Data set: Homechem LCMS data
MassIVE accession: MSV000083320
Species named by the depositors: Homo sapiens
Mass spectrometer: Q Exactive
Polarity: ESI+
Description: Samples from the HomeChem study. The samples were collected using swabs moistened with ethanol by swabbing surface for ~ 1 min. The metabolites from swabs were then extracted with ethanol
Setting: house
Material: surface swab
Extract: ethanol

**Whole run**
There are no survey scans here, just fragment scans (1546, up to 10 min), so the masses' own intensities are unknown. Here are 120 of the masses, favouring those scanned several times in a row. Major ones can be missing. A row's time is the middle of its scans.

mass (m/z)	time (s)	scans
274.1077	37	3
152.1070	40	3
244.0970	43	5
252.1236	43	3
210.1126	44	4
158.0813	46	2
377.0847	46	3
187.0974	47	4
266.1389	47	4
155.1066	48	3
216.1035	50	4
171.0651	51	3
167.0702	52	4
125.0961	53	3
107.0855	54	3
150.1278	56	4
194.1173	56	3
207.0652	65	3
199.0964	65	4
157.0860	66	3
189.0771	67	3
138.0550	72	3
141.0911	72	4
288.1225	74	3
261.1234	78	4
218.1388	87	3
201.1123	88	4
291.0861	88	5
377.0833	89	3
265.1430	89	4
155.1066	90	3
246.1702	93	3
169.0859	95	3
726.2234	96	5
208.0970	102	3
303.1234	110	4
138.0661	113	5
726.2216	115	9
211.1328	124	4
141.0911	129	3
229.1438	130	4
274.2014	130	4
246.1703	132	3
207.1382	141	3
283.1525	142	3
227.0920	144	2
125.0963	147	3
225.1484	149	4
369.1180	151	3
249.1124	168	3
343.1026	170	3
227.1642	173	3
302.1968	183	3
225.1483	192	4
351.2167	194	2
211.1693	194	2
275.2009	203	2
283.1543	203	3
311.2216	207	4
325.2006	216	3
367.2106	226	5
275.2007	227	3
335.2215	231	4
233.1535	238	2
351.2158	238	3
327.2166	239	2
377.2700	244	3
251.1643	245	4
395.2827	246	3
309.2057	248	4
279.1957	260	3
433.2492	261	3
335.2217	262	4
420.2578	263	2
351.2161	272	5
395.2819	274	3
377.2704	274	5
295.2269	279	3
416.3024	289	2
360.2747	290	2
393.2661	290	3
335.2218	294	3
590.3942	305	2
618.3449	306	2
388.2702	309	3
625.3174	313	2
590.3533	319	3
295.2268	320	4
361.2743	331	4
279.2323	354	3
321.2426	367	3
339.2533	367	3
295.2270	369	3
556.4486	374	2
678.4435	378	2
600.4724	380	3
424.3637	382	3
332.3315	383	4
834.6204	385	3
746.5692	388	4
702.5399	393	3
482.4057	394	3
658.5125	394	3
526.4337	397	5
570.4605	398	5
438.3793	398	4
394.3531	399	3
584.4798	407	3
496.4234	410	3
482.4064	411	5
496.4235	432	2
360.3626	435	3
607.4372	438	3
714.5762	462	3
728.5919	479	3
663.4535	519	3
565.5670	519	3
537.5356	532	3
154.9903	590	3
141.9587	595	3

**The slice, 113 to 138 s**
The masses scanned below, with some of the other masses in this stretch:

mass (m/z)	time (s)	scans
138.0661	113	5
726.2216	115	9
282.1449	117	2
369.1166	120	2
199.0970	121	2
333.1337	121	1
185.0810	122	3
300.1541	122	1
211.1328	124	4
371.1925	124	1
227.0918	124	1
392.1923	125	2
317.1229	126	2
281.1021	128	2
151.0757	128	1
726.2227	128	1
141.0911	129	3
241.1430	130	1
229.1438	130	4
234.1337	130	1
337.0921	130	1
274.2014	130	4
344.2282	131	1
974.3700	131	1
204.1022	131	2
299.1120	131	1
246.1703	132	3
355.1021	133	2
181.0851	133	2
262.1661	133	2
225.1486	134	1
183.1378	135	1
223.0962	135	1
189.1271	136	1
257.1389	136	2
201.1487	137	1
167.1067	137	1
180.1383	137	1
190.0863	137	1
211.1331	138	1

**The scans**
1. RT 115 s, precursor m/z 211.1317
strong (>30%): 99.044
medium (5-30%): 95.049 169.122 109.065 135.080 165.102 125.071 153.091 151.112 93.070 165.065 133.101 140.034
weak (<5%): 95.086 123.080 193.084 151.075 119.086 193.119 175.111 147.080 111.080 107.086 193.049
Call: The ion is C12H19O3+. (p = 1.00).
Fragment ions:
m/z 169.122 C10H17O2+ (loss of C2H2O)
m/z 153.091 C9H13O2+ (loss of C3H6O)
m/z 151.112 C10H15O+ (loss of C2H4O2)
m/z 135.080 C9H11O+ (loss of C3H8O2)
m/z 133.101 C10H13+ (loss of C2H6O3)
m/z 123.080 C8H11O+ (loss of C4H8O2)
m/z 109.065 C7H9O+
m/z 99.044 C5H7O2+
m/z 95.086 C7H11+
m/z 95.049 C6H7O+
m/z 93.070 C7H9+

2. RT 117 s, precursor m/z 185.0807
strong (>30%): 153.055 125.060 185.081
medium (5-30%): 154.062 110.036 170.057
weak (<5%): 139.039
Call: Level 2: 3,4,5-Trimethoxyphenol | C9H12O4 | [M+H]+ | COc1cc(O)cc(OC)c1OC Regioisomers cannot be ruled out by MS2. Compound class: Phenols.
Fragment ions:
m/z 185.081 precursor
m/z 154.062 C8H10O3+•
m/z 153.055 C8H9O3+ (loss of CH4O)
m/z 139.039 C7H7O3+ (loss of C2H6O)
m/z 125.060 C7H9O2+ (loss of C2H4O2)

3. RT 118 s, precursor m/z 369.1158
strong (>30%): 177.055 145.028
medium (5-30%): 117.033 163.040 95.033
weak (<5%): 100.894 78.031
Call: Tentative composition C15H22NaO9+. This scan alone may not settle the call. (p = 0.85).
Fragment ions:
m/z 177.055 C10H9O3+
m/z 145.028 C9H5O2+
m/z 117.033 C8H5O+
m/z 95.033 C2H7O4+

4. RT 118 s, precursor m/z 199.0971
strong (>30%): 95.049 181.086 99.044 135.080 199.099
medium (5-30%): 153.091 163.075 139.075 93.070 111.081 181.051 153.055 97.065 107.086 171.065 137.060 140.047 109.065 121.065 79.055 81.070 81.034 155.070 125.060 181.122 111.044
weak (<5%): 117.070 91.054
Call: C10H15O4+; most likely C10H14O4 as [M+H]+. No structure assigned. (p = 0.85).
Fragment ions:
m/z 199.099 precursor
m/z 181.086 C10H13O3+ (loss of H2O)
m/z 171.065 C8H11O4+ (loss of C2H4)
m/z 163.075 C10H11O2+ (loss of 2 H2O)
m/z 155.070 C8H11O3+ (loss of C2H4O)
m/z 153.091 C9H13O2+ (loss of CH2O2)
m/z 153.055 C8H9O3+ (loss of C2H6O)
m/z 140.047 C7H8O3+•
m/z 139.075 C8H11O2+ (loss of C2H4O2)
m/z 137.060 C8H9O2+ (loss of C2H6O2)
m/z 135.080 C9H11O+ (loss of CH2O2 + H2O)
m/z 125.060 C7H9O2+ (loss of C3H6O2)
m/z 121.065 C8H9O+ (loss of C2H6O3)
m/z 117.070 C9H9+
m/z 111.081 C7H11O+ (loss of C3H4O3)
m/z 111.044 C6H7O2+ (loss of C4H8O2)
m/z 109.065 C7H9O+ (loss of C3H6O3)
m/z 107.086 C8H11+ (loss of C2H4O4)
m/z 99.044 C5H7O2+
m/z 97.065 C6H9O+
m/z 95.049 C6H7O+
m/z 93.070 C7H9+
m/z 81.070 C6H9+
m/z 81.034 C5H5O+
m/z 79.055 C6H7+

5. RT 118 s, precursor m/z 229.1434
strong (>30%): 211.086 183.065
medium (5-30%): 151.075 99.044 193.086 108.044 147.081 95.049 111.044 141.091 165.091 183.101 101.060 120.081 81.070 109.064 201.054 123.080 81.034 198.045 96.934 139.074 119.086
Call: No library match. No formula scored well. Mass differences fit C2H6O to 183.101. Low-mass fragments fit 141.091 C8H13O2+, 123.080 C8H11O+, 120.081 C8H10N+, 111.044 C6H7O2+, 101.060 C5H9O2+, 99.044 C5H7O2+, 95.049 C6H7O+, 81.070 C6H9+, 81.034 C5H5O+.

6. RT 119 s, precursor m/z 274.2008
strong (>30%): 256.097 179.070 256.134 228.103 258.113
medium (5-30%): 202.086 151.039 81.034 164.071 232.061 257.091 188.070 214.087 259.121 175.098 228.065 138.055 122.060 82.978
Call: Tentative composition C14H28NO4+. This scan alone may not settle the call.

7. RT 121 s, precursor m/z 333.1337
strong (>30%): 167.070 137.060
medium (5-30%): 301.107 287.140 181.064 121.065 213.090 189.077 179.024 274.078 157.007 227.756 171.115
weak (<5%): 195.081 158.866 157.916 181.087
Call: The ion is C18H21O6+. (p = 1.00).
Fragment ions:
m/z 301.107 C17H17O5+ (loss of CH4O)
m/z 213.090 C14H13O2+
m/z 195.081 C14H11O+
m/z 181.087 C10H13O3+
m/z 181.064 C13H9O+
m/z 167.070 C9H11O3+
m/z 137.060 C8H9O2+
m/z 121.065 C8H9O+

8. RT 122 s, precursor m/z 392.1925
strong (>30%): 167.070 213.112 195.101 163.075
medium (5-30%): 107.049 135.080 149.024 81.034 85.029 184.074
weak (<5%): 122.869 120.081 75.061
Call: [M+NH4]+ of C17H26O9; a weak lead is Dihydrosyringin, COc1cc(CCCO)cc(OC)c1OC1OC(CO)C(O)C(O)C1O or something close to it. (p = 0.60). Likely class: Organooxygen compounds.
Fragment ions:
m/z 213.112 C11H17O4+
m/z 195.101 C11H15O3+
m/z 167.070 C9H11O3+
m/z 163.075 C10H11O2+
m/z 149.024 C8H5O3+
m/z 135.080 C9H11O+
m/z 107.049 C7H7O+
m/z 85.029 C4H5O2+
m/z 81.034 C5H5O+

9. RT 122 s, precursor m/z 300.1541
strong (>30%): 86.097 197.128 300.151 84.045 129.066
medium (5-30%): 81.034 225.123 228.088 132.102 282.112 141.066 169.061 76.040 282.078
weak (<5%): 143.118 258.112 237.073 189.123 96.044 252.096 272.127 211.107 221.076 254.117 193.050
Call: Tentative composition C13H22N3O5+. (p = 0.66).
Fragment ions:
m/z 225.123 C11H17N2O3+ (loss of C2H5NO2)
m/z 197.128 C10H17N2O2+
m/z 189.123 C8H17N2O3+
m/z 169.061 C7H9N2O3+
m/z 143.118 C7H15N2O+
m/z 141.066 C6H9N2O2+
m/z 132.102 C6H14NO2+
m/z 129.066 C5H9N2O2+
m/z 86.097 C5H12N+
m/z 84.045 C4H6NO+
m/z 81.034 C5H5O+
m/z 76.040 C2H6NO2+

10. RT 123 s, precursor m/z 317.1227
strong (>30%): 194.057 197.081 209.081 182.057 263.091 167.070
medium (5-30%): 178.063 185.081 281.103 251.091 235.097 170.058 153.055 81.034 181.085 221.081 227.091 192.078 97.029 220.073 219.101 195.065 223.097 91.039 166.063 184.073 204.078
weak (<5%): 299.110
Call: C14H21O8+; most likely C14H20O8 as [M+H]+. No structure assigned. (p = 0.97).
Fragment ions:
m/z 281.103 C14H17O6+ (loss of 2 H2O)
m/z 263.091 C14H15O5+ (loss of 3 H2O)
m/z 251.091 C13H15O5+
m/z 235.097 C13H15O4+
m/z 227.091 C11H15O5+ (loss of C3H6O3)
m/z 223.097 C12H15O4+ (loss of C2H6O4)
m/z 221.081 C12H13O4+
m/z 219.101 C13H15O3+
m/z 209.081 C11H13O4+
m/z 197.081 C10H13O4+
m/z 195.065 C10H11O4+
m/z 194.057 C10H10O4+•
m/z 192.078 C11H12O3+•
m/z 185.081 C9H13O4+
m/z 182.057 C9H10O4+•
m/z 181.085 C10H13O3+
m/z 178.063 C10H10O3+•
m/z 170.058 C8H10O4+•
m/z 167.070 C9H11O3+
m/z 153.055 C8H9O3+
m/z 97.029 C5H5O2+
m/z 91.039 C3H7O3+
m/z 81.034 C5H5O+

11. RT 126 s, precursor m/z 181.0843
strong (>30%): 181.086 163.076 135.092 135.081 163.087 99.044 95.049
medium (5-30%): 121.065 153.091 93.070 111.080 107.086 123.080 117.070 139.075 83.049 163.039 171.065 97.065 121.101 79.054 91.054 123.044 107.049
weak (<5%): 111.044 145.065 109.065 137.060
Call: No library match. No formula scored well. Low-mass fragments fit 135.092 C8H11N2+, 135.081 C9H11O+, 123.080 C8H11O+, 123.044 C7H7O2+, 121.101 C9H13+, 121.065 C8H9O+, 117.070 C9H9+, 111.080 C7H11O+, 111.044 C6H7O2+, 109.065 C7H9O+, 107.086 C8H11+, 107.049 C7H7O+, 99.044 C5H7O2+, 97.065 C6H9O+, 95.049 C6H7O+, 93.070 C7H9+, 91.054 C7H7+, 83.049 C5H7O+, 79.054 C6H7+.

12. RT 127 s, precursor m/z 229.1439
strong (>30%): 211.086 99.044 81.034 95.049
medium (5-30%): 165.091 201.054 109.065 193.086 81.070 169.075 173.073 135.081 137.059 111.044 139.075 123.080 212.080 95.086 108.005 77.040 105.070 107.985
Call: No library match. No formula scored well. Low-mass fragments fit 123.080 C8H11O+, 111.044 C6H7O2+, 109.065 C7H9O+, 99.044 C5H7O2+, 95.086 C7H11+, 95.049 C6H7O+, 81.070 C6H9+, 81.034 C5H5O+.

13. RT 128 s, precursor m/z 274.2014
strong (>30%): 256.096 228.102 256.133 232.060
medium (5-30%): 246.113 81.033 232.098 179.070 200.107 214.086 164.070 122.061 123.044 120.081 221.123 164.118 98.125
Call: Tentative composition C14H28NO4+. This scan alone may not settle the call.

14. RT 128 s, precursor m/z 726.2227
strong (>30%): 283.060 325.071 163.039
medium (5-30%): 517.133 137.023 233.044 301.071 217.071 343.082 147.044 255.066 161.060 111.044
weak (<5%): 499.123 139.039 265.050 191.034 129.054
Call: Tentative composition C32H40NO18+. (p = 0.62).
Fragment ions:
m/z 517.133 C25H25O12+
m/z 499.123 C25H23O11+
m/z 343.082 C18H15O7+
m/z 325.071 C18H13O6+
m/z 301.071 C16H13O6+
m/z 283.060 C16H11O5+
m/z 255.066 C15H11O4+
m/z 233.044 C12H9O5+
m/z 217.071 C9H13O6+
m/z 163.039 C9H7O3+
m/z 161.060 C10H9O2+
m/z 147.044 C9H7O2+
m/z 139.039 C7H7O3+
m/z 137.023 C7H5O3+
m/z 111.044 C6H7O2+

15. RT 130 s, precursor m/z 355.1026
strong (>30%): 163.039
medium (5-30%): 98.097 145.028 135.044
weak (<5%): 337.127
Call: [M+H]+ of C16H18O9, probably Chlorogenic Acid, O=C(C=Cc1ccc(O)c(O)c1)OC1CC(O)(C(=O)O)CC(O)C1O. (p = 0.85). Likely class: Cinnamic acids and derivatives.
Fragment ions:
m/z 163.039 C9H7O3+ caffeoyl acylium
m/z 145.028 C9H5O2+
m/z 135.044 C8H7O2+
Candidates for C16H18O9 [M+H]+, with the chance of each:
Chlorogenic Acid, O=C(C=Cc1ccc(O)c(O)c1)OC1CC(O)(C(=O)O)CC(O)C1O 85%
Cryptochlorogenic acid, O=C(C=Cc1ccc(O)c(O)c1)OC1C(O)CC(O)(C(=O)O)CC1O 4%
not listed 11%

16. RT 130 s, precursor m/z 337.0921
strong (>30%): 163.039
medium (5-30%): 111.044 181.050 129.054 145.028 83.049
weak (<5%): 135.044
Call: The ion is C16H17O8+. (p = 1.00).
Fragment ions:
m/z 181.050 C9H9O4+
m/z 163.039 C9H7O3+
m/z 145.028 C9H5O2+
m/z 135.044 C8H7O2+
m/z 129.054 C6H9O3+
m/z 111.044 C6H7O2+
m/z 83.049 C5H7O+

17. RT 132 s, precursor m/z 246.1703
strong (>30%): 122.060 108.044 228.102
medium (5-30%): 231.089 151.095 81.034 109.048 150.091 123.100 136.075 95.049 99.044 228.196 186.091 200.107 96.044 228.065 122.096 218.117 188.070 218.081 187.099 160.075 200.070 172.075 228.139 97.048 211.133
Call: Tentative composition C12H24NO4+. (p = 0.86).
Fragment ions:
m/z 211.133 C12H19O3+ (loss of H2O + NH3)
m/z 150.091 C9H12NO+
m/z 122.096 C8H12N+
m/z 122.060 C7H8NO+
m/z 108.044 C6H6NO+
m/z 99.044 C5H7O2+
m/z 96.044 C5H6NO+
m/z 95.049 C6H7O+
m/z 81.034 C5H5O+

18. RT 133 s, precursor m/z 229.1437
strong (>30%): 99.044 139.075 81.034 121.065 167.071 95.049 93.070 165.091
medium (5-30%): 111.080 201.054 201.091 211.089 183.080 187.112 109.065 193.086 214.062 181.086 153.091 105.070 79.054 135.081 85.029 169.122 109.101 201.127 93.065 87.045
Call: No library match. Tentative formulas, best first: C12H21O4+ 0.66. Top candidate: [M+H]+ of C12H20O4. If C12H21O4+: peaks explained: 181.086 C10H13O3+, 169.122 C10H17O2+, 167.071 C9H11O3+, 165.091 C10H13O2+, 153.091 C9H13O2+, 139.075 C8H11O2+, 135.081 C9H11O+, 121.065 C8H9O+, 111.080 C7H11O+, 109.101 C8H13+, 109.065 C7H9O+, 105.070 C8H9+, 99.044 C5H7O2+, 95.049 C6H7O+, 93.070 C7H9+, 87.045 C4H7O2+, 85.029 C4H5O2+, 81.034 C5H5O+, 79.054 C6H7+. Mass differences fit C2H4O2 to 169.122.

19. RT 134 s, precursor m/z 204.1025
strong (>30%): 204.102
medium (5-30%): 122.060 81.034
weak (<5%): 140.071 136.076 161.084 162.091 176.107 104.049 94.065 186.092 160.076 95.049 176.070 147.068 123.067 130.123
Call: The ion is C12H14NO2+. (p = 1.00).
Fragment ions:
m/z 204.102 precursor
m/z 186.092 C12H12NO+ (loss of H2O)
m/z 176.107 C11H14NO+ (loss of CO)
m/z 176.070 C10H10NO2+ (loss of C2H4)
m/z 162.091 C10H12NO+ (loss of C2H2O)
m/z 161.084 C10H11NO+•
m/z 160.076 C10H10NO+ (loss of C2H4O)
m/z 147.068 C9H9NO+•
m/z 140.071 C7H10NO2+ (loss of C5H4)
m/z 136.076 C8H10NO+ (loss of C4H4O)
m/z 122.060 C7H8NO+ (loss of C5H6O)
m/z 104.049 C7H6N+
m/z 95.049 C6H7O+
m/z 94.065 C6H8N+
m/z 81.034 C5H5O+

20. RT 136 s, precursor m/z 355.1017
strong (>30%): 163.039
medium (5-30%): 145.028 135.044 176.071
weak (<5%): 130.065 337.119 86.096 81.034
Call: [M+H]+ of C16H18O9, probably Chlorogenic Acid, O=C(C=Cc1ccc(O)c(O)c1)OC1CC(O)(C(=O)O)CC(O)C1O. (p = 0.83). Likely class: Cinnamic acids and derivatives.
Fragment ions:
m/z 163.039 C9H7O3+ caffeoyl acylium
m/z 145.028 C9H5O2+
m/z 135.044 C8H7O2+
Candidates for C16H18O9 [M+H]+, with the chance of each:
Chlorogenic Acid, O=C(C=Cc1ccc(O)c(O)c1)OC1CC(O)(C(=O)O)CC(O)C1O 83%
Cryptochlorogenic acid, O=C(C=Cc1ccc(O)c(O)c1)OC1C(O)CC(O)(C(=O)O)CC1O 4%
not listed 13%

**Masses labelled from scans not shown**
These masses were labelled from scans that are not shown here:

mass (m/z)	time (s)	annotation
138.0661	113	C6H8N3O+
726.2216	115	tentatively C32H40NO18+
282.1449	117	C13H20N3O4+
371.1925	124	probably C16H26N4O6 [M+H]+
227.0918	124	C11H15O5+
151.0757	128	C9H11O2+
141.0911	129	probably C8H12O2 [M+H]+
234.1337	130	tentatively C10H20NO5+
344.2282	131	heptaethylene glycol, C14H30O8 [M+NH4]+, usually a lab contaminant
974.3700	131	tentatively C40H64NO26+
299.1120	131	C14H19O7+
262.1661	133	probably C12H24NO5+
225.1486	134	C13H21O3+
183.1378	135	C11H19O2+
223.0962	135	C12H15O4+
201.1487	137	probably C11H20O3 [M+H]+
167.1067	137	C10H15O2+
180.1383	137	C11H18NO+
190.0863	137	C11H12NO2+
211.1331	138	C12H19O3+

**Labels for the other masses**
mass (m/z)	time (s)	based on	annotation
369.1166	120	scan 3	tentatively C15H22NaO9+
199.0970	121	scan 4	probably C10H14O4 [M+H]+
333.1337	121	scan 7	C18H21O6+
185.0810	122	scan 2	putatively 3,4,5-Trimethoxyphenol, C9H12O4 [M+H]+
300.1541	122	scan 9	tentatively C13H22N3O5+
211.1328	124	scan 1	C12H19O3+
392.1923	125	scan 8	tentatively Dihydrosyringin or an isomer, C17H26O9 [M+NH4]+
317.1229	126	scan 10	probably C14H20O8 [M+H]+
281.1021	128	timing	probably [M+H-2H2O]+ of the molecule that gives 317.1229 (C14H20O8)
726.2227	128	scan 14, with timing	probably [2M+NH4]+ of the molecule that gives 355.1021 (likely Chlorogenic Acid)
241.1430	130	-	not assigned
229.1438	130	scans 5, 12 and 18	not assigned
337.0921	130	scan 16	C16H17O8+
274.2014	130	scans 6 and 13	tentatively C14H28NO4+
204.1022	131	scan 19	C12H14NO2+
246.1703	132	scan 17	tentatively C12H24NO4+
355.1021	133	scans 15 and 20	likely Chlorogenic Acid, C16H18O9 [M+H]+
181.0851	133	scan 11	not assigned
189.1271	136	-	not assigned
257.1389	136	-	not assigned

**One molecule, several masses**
- At 126 s, 2 masses probably come from one molecule, C14H20O8: 317.1229 [M+H]+ and 281.1021 [M+H-2H2O]+.
- At 133 s, 2 masses probably come from one molecule, likely Chlorogenic Acid (C16H18O9): 355.1021 [M+H]+ and 726.2227 [2M+NH4]+.